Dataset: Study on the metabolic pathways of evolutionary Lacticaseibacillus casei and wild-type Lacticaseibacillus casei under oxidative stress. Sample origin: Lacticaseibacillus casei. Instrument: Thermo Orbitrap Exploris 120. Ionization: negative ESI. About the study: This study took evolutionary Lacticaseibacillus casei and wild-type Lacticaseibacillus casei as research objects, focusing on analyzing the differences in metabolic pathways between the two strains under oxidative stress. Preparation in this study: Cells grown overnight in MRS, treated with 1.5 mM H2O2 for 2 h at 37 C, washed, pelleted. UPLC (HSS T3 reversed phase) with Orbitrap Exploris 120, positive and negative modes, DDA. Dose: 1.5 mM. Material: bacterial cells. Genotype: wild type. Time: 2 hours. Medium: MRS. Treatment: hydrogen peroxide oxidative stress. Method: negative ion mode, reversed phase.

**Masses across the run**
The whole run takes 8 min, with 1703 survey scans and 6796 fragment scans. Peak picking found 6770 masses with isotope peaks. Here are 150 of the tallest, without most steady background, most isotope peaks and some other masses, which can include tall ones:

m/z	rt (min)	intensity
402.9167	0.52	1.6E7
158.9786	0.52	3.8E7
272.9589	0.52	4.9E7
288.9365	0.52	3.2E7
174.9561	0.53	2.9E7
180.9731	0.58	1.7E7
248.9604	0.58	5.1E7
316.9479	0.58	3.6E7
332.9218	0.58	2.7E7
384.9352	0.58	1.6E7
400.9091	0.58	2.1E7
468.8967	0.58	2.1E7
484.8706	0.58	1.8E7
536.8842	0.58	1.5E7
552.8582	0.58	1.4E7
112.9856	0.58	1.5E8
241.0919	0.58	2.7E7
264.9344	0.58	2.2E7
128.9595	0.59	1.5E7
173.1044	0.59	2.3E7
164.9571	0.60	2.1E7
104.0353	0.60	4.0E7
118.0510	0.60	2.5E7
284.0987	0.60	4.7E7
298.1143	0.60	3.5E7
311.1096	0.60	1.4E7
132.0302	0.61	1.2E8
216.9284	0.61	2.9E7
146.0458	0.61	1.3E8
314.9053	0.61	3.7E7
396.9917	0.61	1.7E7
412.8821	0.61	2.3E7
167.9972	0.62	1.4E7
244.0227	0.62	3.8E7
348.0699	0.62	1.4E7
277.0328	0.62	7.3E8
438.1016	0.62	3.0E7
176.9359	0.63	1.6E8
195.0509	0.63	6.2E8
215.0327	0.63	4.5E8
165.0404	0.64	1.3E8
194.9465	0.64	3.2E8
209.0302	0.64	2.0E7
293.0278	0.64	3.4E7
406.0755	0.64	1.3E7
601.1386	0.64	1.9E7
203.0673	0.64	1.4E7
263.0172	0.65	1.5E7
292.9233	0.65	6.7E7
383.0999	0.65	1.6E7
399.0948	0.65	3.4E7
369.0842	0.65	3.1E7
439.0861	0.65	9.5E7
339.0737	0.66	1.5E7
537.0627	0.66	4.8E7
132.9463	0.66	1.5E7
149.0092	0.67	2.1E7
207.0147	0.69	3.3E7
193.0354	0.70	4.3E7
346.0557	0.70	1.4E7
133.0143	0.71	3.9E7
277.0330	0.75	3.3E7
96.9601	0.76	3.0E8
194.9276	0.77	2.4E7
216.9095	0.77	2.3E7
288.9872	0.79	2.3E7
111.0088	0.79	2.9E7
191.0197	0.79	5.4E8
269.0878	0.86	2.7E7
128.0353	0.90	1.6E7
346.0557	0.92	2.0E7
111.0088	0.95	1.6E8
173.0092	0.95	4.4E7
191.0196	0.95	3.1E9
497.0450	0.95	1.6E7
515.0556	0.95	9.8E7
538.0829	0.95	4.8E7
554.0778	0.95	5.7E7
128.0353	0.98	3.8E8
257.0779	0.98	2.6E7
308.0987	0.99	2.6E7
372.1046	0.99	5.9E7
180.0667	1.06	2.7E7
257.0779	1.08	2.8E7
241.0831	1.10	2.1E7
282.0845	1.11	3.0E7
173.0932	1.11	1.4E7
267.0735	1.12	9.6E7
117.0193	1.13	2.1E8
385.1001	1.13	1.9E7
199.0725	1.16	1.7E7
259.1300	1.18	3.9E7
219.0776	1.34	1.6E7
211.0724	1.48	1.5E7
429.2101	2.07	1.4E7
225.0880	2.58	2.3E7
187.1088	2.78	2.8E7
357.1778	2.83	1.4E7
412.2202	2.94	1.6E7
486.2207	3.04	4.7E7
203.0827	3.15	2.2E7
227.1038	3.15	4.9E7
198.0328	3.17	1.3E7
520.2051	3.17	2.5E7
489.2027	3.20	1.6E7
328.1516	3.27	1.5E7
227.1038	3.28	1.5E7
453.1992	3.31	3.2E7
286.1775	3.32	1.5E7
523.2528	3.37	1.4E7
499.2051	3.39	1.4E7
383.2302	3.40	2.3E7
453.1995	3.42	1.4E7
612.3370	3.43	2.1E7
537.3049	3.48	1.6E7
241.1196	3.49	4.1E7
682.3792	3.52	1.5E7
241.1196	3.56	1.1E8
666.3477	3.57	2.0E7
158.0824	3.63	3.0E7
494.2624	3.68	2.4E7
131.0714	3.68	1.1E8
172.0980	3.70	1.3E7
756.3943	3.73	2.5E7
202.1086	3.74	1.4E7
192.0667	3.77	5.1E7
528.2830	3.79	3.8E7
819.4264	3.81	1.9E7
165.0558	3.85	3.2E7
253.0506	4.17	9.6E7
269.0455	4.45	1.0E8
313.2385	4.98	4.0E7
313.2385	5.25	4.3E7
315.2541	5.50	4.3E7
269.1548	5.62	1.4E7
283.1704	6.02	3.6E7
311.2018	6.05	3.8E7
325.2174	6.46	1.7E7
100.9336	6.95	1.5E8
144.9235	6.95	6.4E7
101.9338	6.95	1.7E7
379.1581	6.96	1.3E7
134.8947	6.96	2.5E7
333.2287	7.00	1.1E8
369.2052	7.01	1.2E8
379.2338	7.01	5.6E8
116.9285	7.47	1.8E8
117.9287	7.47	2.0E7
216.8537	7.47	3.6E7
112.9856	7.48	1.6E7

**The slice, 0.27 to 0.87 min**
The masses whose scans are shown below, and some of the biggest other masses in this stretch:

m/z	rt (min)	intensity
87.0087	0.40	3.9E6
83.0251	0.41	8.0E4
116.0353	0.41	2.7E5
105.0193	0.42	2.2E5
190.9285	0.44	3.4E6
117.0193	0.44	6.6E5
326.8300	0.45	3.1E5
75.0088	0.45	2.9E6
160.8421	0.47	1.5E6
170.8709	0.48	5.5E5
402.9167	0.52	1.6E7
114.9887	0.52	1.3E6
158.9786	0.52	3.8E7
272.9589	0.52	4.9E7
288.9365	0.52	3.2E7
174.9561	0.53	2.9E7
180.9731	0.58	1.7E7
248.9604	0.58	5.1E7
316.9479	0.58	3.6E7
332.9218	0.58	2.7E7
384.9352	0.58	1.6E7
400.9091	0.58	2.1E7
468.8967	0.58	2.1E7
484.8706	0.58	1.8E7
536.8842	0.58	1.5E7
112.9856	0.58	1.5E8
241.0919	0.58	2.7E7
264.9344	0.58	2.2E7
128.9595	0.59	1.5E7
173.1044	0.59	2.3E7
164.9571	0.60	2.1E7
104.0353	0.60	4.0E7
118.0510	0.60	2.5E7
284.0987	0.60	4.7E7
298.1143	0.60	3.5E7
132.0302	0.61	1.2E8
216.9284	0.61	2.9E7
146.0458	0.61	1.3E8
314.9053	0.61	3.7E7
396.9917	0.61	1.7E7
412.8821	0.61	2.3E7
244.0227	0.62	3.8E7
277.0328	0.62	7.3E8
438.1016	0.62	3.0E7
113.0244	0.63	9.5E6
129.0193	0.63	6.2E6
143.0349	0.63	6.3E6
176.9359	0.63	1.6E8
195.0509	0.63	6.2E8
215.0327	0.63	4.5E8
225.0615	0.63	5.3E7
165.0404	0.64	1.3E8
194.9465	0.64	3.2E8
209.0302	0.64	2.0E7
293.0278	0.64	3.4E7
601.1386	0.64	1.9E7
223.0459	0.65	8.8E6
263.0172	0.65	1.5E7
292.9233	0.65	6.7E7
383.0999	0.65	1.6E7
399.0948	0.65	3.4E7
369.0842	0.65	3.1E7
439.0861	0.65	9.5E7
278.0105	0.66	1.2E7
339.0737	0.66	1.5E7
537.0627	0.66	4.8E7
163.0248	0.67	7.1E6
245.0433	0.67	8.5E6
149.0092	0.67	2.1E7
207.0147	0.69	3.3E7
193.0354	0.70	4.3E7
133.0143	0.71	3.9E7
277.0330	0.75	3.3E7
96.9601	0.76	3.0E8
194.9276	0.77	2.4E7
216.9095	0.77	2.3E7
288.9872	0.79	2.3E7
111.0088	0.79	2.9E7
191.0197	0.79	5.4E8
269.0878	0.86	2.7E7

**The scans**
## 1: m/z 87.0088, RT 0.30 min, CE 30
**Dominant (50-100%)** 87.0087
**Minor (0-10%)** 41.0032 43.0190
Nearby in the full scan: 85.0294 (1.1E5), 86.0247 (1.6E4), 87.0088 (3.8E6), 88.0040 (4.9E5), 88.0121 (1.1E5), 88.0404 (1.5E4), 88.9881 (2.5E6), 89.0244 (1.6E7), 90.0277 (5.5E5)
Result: Peaks explained: 43.0190 C2H3O-, 41.0032 C2HO-. Composition C3H3O3-; not identified further.

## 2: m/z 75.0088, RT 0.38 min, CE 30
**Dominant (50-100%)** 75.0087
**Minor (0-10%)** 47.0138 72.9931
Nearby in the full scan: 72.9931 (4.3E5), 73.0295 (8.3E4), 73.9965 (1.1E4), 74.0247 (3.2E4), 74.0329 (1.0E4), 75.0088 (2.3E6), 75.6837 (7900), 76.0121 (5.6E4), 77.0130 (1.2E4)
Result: Composition C2H3O3-; not identified further. Possibly formed in the source.

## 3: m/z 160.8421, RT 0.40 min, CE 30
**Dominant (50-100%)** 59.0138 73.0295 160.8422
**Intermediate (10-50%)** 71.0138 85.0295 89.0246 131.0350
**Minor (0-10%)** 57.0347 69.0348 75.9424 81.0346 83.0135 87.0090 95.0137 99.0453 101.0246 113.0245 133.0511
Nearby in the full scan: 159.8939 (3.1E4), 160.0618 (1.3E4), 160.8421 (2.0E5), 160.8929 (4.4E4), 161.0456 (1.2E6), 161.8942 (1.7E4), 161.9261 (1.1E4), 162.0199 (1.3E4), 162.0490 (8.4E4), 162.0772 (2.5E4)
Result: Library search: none. No formula scored well. The spectrum may be mixed.

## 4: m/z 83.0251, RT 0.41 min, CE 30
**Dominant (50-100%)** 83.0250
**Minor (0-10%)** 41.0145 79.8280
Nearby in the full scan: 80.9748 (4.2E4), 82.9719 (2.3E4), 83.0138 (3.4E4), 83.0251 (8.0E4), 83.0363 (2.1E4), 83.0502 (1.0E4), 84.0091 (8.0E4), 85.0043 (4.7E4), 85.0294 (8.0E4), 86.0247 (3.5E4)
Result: Composition C3H3N2O-; not identified further. A better scan would help confirm this. The spectrum may be mixed.
Chance of each structure for C3H4N2O [M-H]-:
  0.29 1,3-Dihydroimidazol-2-one, O=c1[nH]cc[nH]1
  0.05 Cyanoacetamide, N#CCC(N)=O
  0.03 4H-1,3-oxazol-5-imine, N=C1CN=CO1
  0.63 something else

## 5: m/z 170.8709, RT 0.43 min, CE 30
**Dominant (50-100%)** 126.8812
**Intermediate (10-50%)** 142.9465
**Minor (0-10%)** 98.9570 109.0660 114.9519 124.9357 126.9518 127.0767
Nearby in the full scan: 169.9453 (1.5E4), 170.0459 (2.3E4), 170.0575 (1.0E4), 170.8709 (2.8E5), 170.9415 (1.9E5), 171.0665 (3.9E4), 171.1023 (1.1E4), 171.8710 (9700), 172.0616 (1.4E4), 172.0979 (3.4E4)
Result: Likely inorganic or metal-containing ion.

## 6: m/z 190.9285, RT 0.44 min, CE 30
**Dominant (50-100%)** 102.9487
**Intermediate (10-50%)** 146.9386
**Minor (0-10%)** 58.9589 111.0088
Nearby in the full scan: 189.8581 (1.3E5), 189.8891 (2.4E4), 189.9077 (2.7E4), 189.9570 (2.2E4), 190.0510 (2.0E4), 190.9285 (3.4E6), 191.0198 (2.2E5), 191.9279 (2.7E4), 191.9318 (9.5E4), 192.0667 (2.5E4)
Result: Likely inorganic or metal-containing ion.

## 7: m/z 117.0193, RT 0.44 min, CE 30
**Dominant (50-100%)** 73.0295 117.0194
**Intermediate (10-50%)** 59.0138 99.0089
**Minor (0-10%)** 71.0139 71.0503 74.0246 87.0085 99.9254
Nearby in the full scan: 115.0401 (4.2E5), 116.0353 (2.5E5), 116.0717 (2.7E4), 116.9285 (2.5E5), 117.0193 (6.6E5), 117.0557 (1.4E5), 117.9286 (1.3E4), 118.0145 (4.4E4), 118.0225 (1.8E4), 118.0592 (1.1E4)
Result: Composition C4H5O4-; not identified further.

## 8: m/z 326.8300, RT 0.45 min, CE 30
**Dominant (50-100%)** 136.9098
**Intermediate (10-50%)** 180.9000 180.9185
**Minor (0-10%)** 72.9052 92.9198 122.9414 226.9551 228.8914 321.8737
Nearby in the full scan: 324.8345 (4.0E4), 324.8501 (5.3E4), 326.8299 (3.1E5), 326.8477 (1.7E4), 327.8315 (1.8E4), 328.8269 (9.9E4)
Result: Likely inorganic or metal-containing ion.

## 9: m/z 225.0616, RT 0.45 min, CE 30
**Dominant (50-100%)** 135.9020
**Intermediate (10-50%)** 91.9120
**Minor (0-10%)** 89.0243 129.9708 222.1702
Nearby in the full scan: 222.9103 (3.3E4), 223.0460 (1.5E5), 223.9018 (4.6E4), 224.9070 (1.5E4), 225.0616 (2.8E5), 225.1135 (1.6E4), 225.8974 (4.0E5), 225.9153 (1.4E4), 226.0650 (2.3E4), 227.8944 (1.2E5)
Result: Tentative composition C7H13O8-. Much of the strong signal is not assigned to this ion.

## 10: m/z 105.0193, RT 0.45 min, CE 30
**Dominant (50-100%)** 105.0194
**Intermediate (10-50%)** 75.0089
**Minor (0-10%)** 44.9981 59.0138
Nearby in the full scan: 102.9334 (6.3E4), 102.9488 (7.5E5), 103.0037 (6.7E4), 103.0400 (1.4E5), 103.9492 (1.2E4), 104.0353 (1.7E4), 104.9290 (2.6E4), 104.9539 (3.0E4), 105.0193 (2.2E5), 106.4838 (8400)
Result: Fragment formulas: 75.0089 C2H3O3-, 59.0138 C2H3O2-, 44.9981 CHO2-. Composition C3H5O4-; not identified further.

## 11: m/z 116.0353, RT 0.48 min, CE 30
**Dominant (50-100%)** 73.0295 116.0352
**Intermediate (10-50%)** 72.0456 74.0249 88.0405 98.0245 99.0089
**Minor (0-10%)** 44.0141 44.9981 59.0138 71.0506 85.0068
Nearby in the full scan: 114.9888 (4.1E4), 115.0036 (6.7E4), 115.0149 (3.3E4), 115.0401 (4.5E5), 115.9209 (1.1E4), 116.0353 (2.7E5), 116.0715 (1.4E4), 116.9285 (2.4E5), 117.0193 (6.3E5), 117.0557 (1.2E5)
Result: Fragments: 98.0245 C4H4NO2-, 74.0249 C2H4NO2-, 73.0295 C3H5O2-. C4H6NO3-; most likely C4H7NO3 as [M-H]-. No structure assigned.
Chance of each structure for C4H7NO3 [M-H]-:
  0.10 Succinamic acid, NC(=O)CCC(=O)O
  0.90 something else

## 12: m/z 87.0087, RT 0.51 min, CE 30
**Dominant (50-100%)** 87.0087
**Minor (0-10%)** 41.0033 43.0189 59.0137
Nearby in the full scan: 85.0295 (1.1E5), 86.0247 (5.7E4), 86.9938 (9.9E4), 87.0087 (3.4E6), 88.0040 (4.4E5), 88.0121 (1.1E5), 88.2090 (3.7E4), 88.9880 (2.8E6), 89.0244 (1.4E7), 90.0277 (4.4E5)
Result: Peaks explained: 59.0137 C2H3O2-, 43.0189 C2H3O-, 41.0033 C2HO-. Composition C3H3O3-; not identified further.

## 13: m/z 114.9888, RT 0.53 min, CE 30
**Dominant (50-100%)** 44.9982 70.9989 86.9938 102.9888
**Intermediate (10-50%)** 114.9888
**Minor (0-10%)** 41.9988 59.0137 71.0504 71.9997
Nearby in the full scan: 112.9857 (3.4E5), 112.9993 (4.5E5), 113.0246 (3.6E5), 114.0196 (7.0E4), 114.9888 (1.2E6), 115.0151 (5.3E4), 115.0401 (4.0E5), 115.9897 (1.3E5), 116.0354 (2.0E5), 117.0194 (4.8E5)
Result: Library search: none. No formula scored well. Neutral losses: CO to 86.9938, CO2 to 70.9989.

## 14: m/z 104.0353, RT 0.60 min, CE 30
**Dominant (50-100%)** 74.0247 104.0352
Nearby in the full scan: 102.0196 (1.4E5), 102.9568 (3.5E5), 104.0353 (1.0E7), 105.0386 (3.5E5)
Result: C3H7NO3, seen as [M-H]-; assigned to SERINE, NC(CO)C(=O)O.
Chance of each structure for C3H7NO3 [M-H]-:
  0.91 SERINE, NC(CO)C(=O)O
  0.09 something else

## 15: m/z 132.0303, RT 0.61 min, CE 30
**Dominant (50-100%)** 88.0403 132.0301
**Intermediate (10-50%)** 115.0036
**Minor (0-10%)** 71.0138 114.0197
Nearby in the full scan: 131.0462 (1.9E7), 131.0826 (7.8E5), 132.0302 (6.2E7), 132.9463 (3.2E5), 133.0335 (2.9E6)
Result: Fragments: 115.0036 C4H3O4-, 88.0403 C3H6NO2-, 71.0138 C3H3O2-. C4H7NO4, seen as [M-H]-; assigned to Aspartic acid, NC(CC(=O)O)C(=O)O.
Chance of each structure for C4H7NO4 [M-H]-:
  0.97 Aspartic acid, NC(CC(=O)O)C(=O)O
  0.03 something else

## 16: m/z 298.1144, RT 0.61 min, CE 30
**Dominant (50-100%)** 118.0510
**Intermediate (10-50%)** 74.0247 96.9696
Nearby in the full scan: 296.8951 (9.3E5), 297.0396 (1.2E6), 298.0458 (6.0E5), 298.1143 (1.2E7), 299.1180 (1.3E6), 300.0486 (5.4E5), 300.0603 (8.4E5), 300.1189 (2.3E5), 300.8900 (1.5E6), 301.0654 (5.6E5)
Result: Assigned product ions: 118.0510 C4H8NO3-, 74.0247 C2H4NO2-. Composition C10H20NO9-; not identified further.

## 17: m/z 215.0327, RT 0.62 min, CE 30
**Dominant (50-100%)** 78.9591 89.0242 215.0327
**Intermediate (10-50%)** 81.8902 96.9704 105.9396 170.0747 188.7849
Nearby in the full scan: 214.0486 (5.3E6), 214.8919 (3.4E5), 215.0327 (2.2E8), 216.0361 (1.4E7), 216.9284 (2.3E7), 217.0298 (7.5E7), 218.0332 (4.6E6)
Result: Assigned product ions: 96.9704 H2O4P-, 89.0242 C3H5O3-, 78.9591 O3P-. C5H12O7P-; most likely C5H13O7P as [M-H]-. No structure assigned. Likely class: Organic phosphoric acids and derivatives.
Chance of each structure for C5H13O7P [M-H]-:
  0.43 2-C-Methylerythritol 4-phosphate, CC(O)(CO)C(O)COP(=O)(O)O
  0.05 1-hydroxy-pentane-3,4-diol-5-phosphate, O=P(O)(O)OCC(O)C(O)CCO
  0.52 something else

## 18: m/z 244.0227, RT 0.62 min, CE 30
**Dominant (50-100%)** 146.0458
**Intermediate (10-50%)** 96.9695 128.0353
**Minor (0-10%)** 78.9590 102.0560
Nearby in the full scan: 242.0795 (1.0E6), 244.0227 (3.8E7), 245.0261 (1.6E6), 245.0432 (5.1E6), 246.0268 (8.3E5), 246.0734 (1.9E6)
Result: Fragments: 146.0458 C5H8NO4-, 128.0353 C5H6NO3-, 102.0560 C4H8NO2-, 96.9695 H2O4P-. Tentative composition C5H11NO8P-.

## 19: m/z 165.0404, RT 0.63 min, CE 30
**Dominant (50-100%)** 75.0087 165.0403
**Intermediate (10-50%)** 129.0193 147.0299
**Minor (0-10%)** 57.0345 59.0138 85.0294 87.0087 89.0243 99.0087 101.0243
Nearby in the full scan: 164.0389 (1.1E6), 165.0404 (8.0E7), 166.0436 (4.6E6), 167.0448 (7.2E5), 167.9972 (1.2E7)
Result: Assigned product ions: 147.0299 C5H7O5-, 129.0193 C5H5O4-, 75.0087 C2H3O3-, 59.0138 C2H3O2-. Composition C5H9O6-; not identified further. Likely class: Organooxygen compounds.

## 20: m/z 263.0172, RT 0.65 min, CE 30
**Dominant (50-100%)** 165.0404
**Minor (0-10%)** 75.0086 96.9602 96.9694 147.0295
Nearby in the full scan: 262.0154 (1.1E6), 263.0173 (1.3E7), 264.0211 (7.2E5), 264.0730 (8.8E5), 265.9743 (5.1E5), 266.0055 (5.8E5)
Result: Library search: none. Tentative formulas, best first: C5H12O10P-, score 0.89. Top candidate: [M-H]- of C5H13O10P. Assuming C5H12O10P-: assigned ions: 165.0404 C5H9O6-, 75.0086 C2H3O3-. Neutral losses: H3PO4 to 165.0404.

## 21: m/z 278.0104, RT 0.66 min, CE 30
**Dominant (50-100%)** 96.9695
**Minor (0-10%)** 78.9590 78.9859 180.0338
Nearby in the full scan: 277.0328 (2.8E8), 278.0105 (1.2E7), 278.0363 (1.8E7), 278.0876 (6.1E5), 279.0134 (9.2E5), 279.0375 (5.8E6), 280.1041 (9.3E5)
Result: Peaks explained: 96.9695 H2O4P-, 78.9590 O3P-. C5H13NO8PS-; most likely C5H14NO8PS as [M-H]-. No structure assigned.
Chance of each structure for C5H14NO8PS [M-H]-:
  0.08 CS(=O)(=O)NCC(O)C(O)COP(=O)(O)O (in silico)
  0.06 O=P(O)(O)OCC(O)CNCCS(=O)(=O)O (in silico)
  0.86 something else

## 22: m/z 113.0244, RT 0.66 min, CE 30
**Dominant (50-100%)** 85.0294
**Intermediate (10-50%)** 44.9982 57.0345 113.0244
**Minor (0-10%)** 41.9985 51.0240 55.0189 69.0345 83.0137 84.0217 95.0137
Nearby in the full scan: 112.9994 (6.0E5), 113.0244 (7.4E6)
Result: Fragments: 95.0137 C5H3O2-, 85.0294 C4H5O2-, 57.0345 C3H5O-, 44.9982 CHO2-. Composition C5H5O3-; not identified further. Possibly formed in the source.

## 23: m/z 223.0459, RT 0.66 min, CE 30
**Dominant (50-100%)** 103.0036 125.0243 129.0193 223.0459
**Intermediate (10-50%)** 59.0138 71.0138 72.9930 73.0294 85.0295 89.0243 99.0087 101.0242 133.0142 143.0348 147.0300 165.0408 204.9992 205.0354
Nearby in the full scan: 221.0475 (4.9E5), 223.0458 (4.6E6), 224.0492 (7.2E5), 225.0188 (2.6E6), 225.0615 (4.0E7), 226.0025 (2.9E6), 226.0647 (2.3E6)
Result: Fragment formulas: 129.0193 C5H5O4-, 103.0036 C3H3O4-. Composition C7H11O8-; not identified further.

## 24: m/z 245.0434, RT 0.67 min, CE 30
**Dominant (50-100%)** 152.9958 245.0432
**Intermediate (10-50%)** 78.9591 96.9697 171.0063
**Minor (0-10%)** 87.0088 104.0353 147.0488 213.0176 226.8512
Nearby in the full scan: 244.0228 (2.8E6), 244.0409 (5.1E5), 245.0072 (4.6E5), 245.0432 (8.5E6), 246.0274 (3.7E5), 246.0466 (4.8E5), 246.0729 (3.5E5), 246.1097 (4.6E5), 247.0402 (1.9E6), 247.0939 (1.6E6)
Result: Assigned ions: 171.0063 C3H8O6P-, 152.9958 C3H6O5P-, 96.9697 H2O4P-, 78.9591 O3P-. Composition C6H14O8P-; not identified further.

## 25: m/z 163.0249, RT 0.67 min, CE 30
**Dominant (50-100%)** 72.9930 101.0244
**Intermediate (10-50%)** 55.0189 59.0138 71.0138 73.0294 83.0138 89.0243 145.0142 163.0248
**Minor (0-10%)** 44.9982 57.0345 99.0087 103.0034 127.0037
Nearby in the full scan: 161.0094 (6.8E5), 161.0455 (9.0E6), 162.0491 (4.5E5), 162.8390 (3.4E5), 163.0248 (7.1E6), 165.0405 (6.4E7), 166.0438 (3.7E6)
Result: Appears at about the same time as scan 23, and together they fit one molecule, C5H8O6, as [M+CH3COO]- there and [M-H]- here. The ion is then C5H7O6-.

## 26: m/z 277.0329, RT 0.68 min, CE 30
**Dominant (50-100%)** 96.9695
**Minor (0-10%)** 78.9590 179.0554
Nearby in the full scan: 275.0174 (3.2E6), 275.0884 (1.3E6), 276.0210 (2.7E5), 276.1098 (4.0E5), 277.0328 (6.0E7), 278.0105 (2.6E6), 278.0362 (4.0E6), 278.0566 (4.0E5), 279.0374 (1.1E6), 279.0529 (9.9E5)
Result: Fragments: 96.9695 H2O4P-, 78.9590 O3P-. C6H14O10P-; most likely C6H15O10P as [M-H]-. No structure assigned.
Chance of each structure:
  0.18 O=P(O)(O)OC(O)C(O)C(O)C(O)C(O)CO as [M-H]-
  0.06 Xylitol 5-phosphate, O=P(O)(O)OCC(O)C(O)C(O)CO as [M+HCOO]-
  0.03 O=P(O)(O)OCC(O)C(O)C(O)C(O)C(O)O as [M-H]- (in silico)
  0.73 something else

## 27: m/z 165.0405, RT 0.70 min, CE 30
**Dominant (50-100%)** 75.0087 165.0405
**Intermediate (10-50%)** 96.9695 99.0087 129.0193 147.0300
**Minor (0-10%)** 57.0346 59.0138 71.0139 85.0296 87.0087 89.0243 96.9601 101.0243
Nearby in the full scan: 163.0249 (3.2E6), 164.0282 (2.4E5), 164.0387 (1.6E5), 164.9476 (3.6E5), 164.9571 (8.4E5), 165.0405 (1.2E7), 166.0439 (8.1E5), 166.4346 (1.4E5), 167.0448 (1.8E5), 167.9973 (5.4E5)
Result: Peaks explained: 147.0300 C5H7O5-, 75.0087 C2H3O3-. Composition C5H9O6-; not identified further. Likely class: Organooxygen compounds.

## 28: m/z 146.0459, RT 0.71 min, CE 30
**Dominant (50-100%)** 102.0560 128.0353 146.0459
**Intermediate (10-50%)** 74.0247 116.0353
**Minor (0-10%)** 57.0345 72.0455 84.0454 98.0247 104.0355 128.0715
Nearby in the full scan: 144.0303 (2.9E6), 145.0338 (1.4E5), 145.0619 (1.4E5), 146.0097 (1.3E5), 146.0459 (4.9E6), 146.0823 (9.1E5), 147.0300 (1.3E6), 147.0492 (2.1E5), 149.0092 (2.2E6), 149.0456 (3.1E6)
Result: Neutral losses: H2O (water) to 128.0353, CO2 (carbon dioxide) to 102.0560. Neutral formula C5H9NO4 ([M-H]-); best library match glutamic acid, SMILES NC(CCC(=O)O)C(=O)O.

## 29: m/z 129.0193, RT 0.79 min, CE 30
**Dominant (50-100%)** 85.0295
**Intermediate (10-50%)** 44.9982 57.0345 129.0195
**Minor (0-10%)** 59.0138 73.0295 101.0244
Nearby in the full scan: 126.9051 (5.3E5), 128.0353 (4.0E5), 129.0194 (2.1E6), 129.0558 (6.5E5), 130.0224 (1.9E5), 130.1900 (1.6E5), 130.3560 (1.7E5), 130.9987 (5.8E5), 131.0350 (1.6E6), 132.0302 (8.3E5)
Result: Elutes with scan 19, whose fragments include this mass, so it may be a piece formed before the scan. Without that clue: Assigned ions: 101.0244 C4H5O3-, 85.0295 C4H5O2-, 57.0345 C3H5O-, 44.9982 CHO2-. Composition C5H5O4-; not identified further.

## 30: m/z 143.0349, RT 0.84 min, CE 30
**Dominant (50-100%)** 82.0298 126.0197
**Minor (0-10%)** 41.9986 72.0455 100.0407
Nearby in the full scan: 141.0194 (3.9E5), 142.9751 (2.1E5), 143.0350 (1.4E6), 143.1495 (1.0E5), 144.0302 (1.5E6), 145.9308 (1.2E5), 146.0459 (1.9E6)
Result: Comes out with scan 23, which has this ion among its fragments, so it may be a piece broken off in the ion source. From this scan alone: Tentative composition C6H7O4-. Much of the strong signal is not assigned to this ion.

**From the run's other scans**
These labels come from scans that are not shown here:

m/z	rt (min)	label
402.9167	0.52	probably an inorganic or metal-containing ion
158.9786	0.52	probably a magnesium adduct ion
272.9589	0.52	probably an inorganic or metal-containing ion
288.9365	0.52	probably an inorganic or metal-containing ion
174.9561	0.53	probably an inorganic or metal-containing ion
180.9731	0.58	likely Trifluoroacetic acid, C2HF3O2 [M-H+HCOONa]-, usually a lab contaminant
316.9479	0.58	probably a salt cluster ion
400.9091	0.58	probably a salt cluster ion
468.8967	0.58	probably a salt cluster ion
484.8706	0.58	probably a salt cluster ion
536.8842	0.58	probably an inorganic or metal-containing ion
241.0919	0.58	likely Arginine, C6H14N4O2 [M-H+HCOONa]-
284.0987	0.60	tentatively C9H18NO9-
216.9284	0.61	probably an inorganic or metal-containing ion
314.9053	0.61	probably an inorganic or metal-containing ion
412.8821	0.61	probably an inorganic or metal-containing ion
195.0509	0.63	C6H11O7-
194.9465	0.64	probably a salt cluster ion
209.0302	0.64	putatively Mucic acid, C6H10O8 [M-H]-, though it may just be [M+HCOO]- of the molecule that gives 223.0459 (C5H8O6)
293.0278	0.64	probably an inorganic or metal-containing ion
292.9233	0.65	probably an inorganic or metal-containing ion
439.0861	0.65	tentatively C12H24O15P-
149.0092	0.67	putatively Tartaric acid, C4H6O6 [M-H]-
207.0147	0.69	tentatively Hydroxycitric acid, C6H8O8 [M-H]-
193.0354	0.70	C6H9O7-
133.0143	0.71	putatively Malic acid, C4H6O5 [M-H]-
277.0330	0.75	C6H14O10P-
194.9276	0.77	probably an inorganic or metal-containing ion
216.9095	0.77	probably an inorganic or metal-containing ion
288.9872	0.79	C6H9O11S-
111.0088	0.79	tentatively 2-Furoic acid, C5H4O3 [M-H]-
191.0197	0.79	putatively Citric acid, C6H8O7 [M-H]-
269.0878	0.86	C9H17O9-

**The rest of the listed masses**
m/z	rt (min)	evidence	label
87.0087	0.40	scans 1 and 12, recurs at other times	C3H3O3- (perhaps background, or a peak's tail)
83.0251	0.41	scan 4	probably C3H3N2O- (the spectrum may be mixed)
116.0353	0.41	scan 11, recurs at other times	probably C4H7NO3 [M-H]- (perhaps background, or a peak's tail)
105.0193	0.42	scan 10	C3H5O4-
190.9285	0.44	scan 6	probably an inorganic or metal-containing ion
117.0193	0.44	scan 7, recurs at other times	C4H5O4- (perhaps background, or a peak's tail)
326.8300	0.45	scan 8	probably an inorganic or metal-containing ion
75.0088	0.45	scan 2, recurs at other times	probably C2H3O3- (perhaps background, or a peak's tail)
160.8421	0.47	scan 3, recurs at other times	unknown (perhaps background, or a peak's tail)
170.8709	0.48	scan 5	probably an inorganic or metal-containing ion
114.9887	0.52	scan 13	unknown
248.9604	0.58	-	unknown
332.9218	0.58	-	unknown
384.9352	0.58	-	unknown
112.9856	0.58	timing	probably [M-H]- of the molecule that gives 180.9731 (likely Trifluoroacetic acid), usually a lab contaminant
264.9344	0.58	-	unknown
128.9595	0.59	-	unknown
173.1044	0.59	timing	probably [M-H]- of the molecule that gives 241.0919 (likely Arginine)
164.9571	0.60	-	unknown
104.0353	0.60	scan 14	SERINE, C3H7NO3 [M-H]-
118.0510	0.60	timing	probably an in-source fragment of the molecule that gives 298.1143 (C10H20NO9-)
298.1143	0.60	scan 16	C10H20NO9-
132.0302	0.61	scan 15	Aspartic acid, C4H7NO4 [M-H]-
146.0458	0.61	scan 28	putatively glutamic acid, C5H9NO4 [M-H]-
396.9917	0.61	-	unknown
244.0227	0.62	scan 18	tentatively C5H11NO8P-
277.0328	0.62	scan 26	probably C6H15O10P [M-H]-
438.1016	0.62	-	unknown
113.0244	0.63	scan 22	C5H5O3-
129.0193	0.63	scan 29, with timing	C5H5O4-, probably an in-source fragment of the molecule that gives 165.0404 (C5H9O6-)
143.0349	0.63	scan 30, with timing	C6H7O4-, probably an in-source fragment of the molecule that gives 223.0459 (C5H8O6)
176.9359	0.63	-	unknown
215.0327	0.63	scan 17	probably C5H13O7P [M-H]-
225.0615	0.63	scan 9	tentatively C7H13O8- (the spectrum may be mixed)
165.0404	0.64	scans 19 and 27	C5H9O6-
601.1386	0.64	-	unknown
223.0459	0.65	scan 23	C7H11O8-, which with 163.0248 and 143.0349 fits [M+CH3COO]- of C5H8O6
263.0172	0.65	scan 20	unknown
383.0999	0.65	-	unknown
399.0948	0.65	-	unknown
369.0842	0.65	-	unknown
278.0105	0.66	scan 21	probably C5H14NO8PS [M-H]-
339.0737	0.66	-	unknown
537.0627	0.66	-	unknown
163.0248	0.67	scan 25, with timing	probably [M-H]- of the molecule that gives 223.0459 (C5H8O6)
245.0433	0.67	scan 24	C6H14O8P-
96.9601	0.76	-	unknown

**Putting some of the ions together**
- At 0.58 min, 2 masses probably come from one molecule, likely Trifluoroacetic acid (C2HF3O2), usually a lab contaminant: 180.9731 [M-H+HCOONa]- and 112.9856 [M-H]-.
- At 0.58 min, 2 masses probably come from one molecule, likely Arginine (C6H14N4O2): 241.0919 [M-H+HCOONa]- and 173.1044 [M-H]-.
- At 0.65 min, 3 masses probably come from one molecule, C5H8O6: 223.0459 [M+CH3COO]-, 163.0248 [M-H]- and 143.0349 fragment.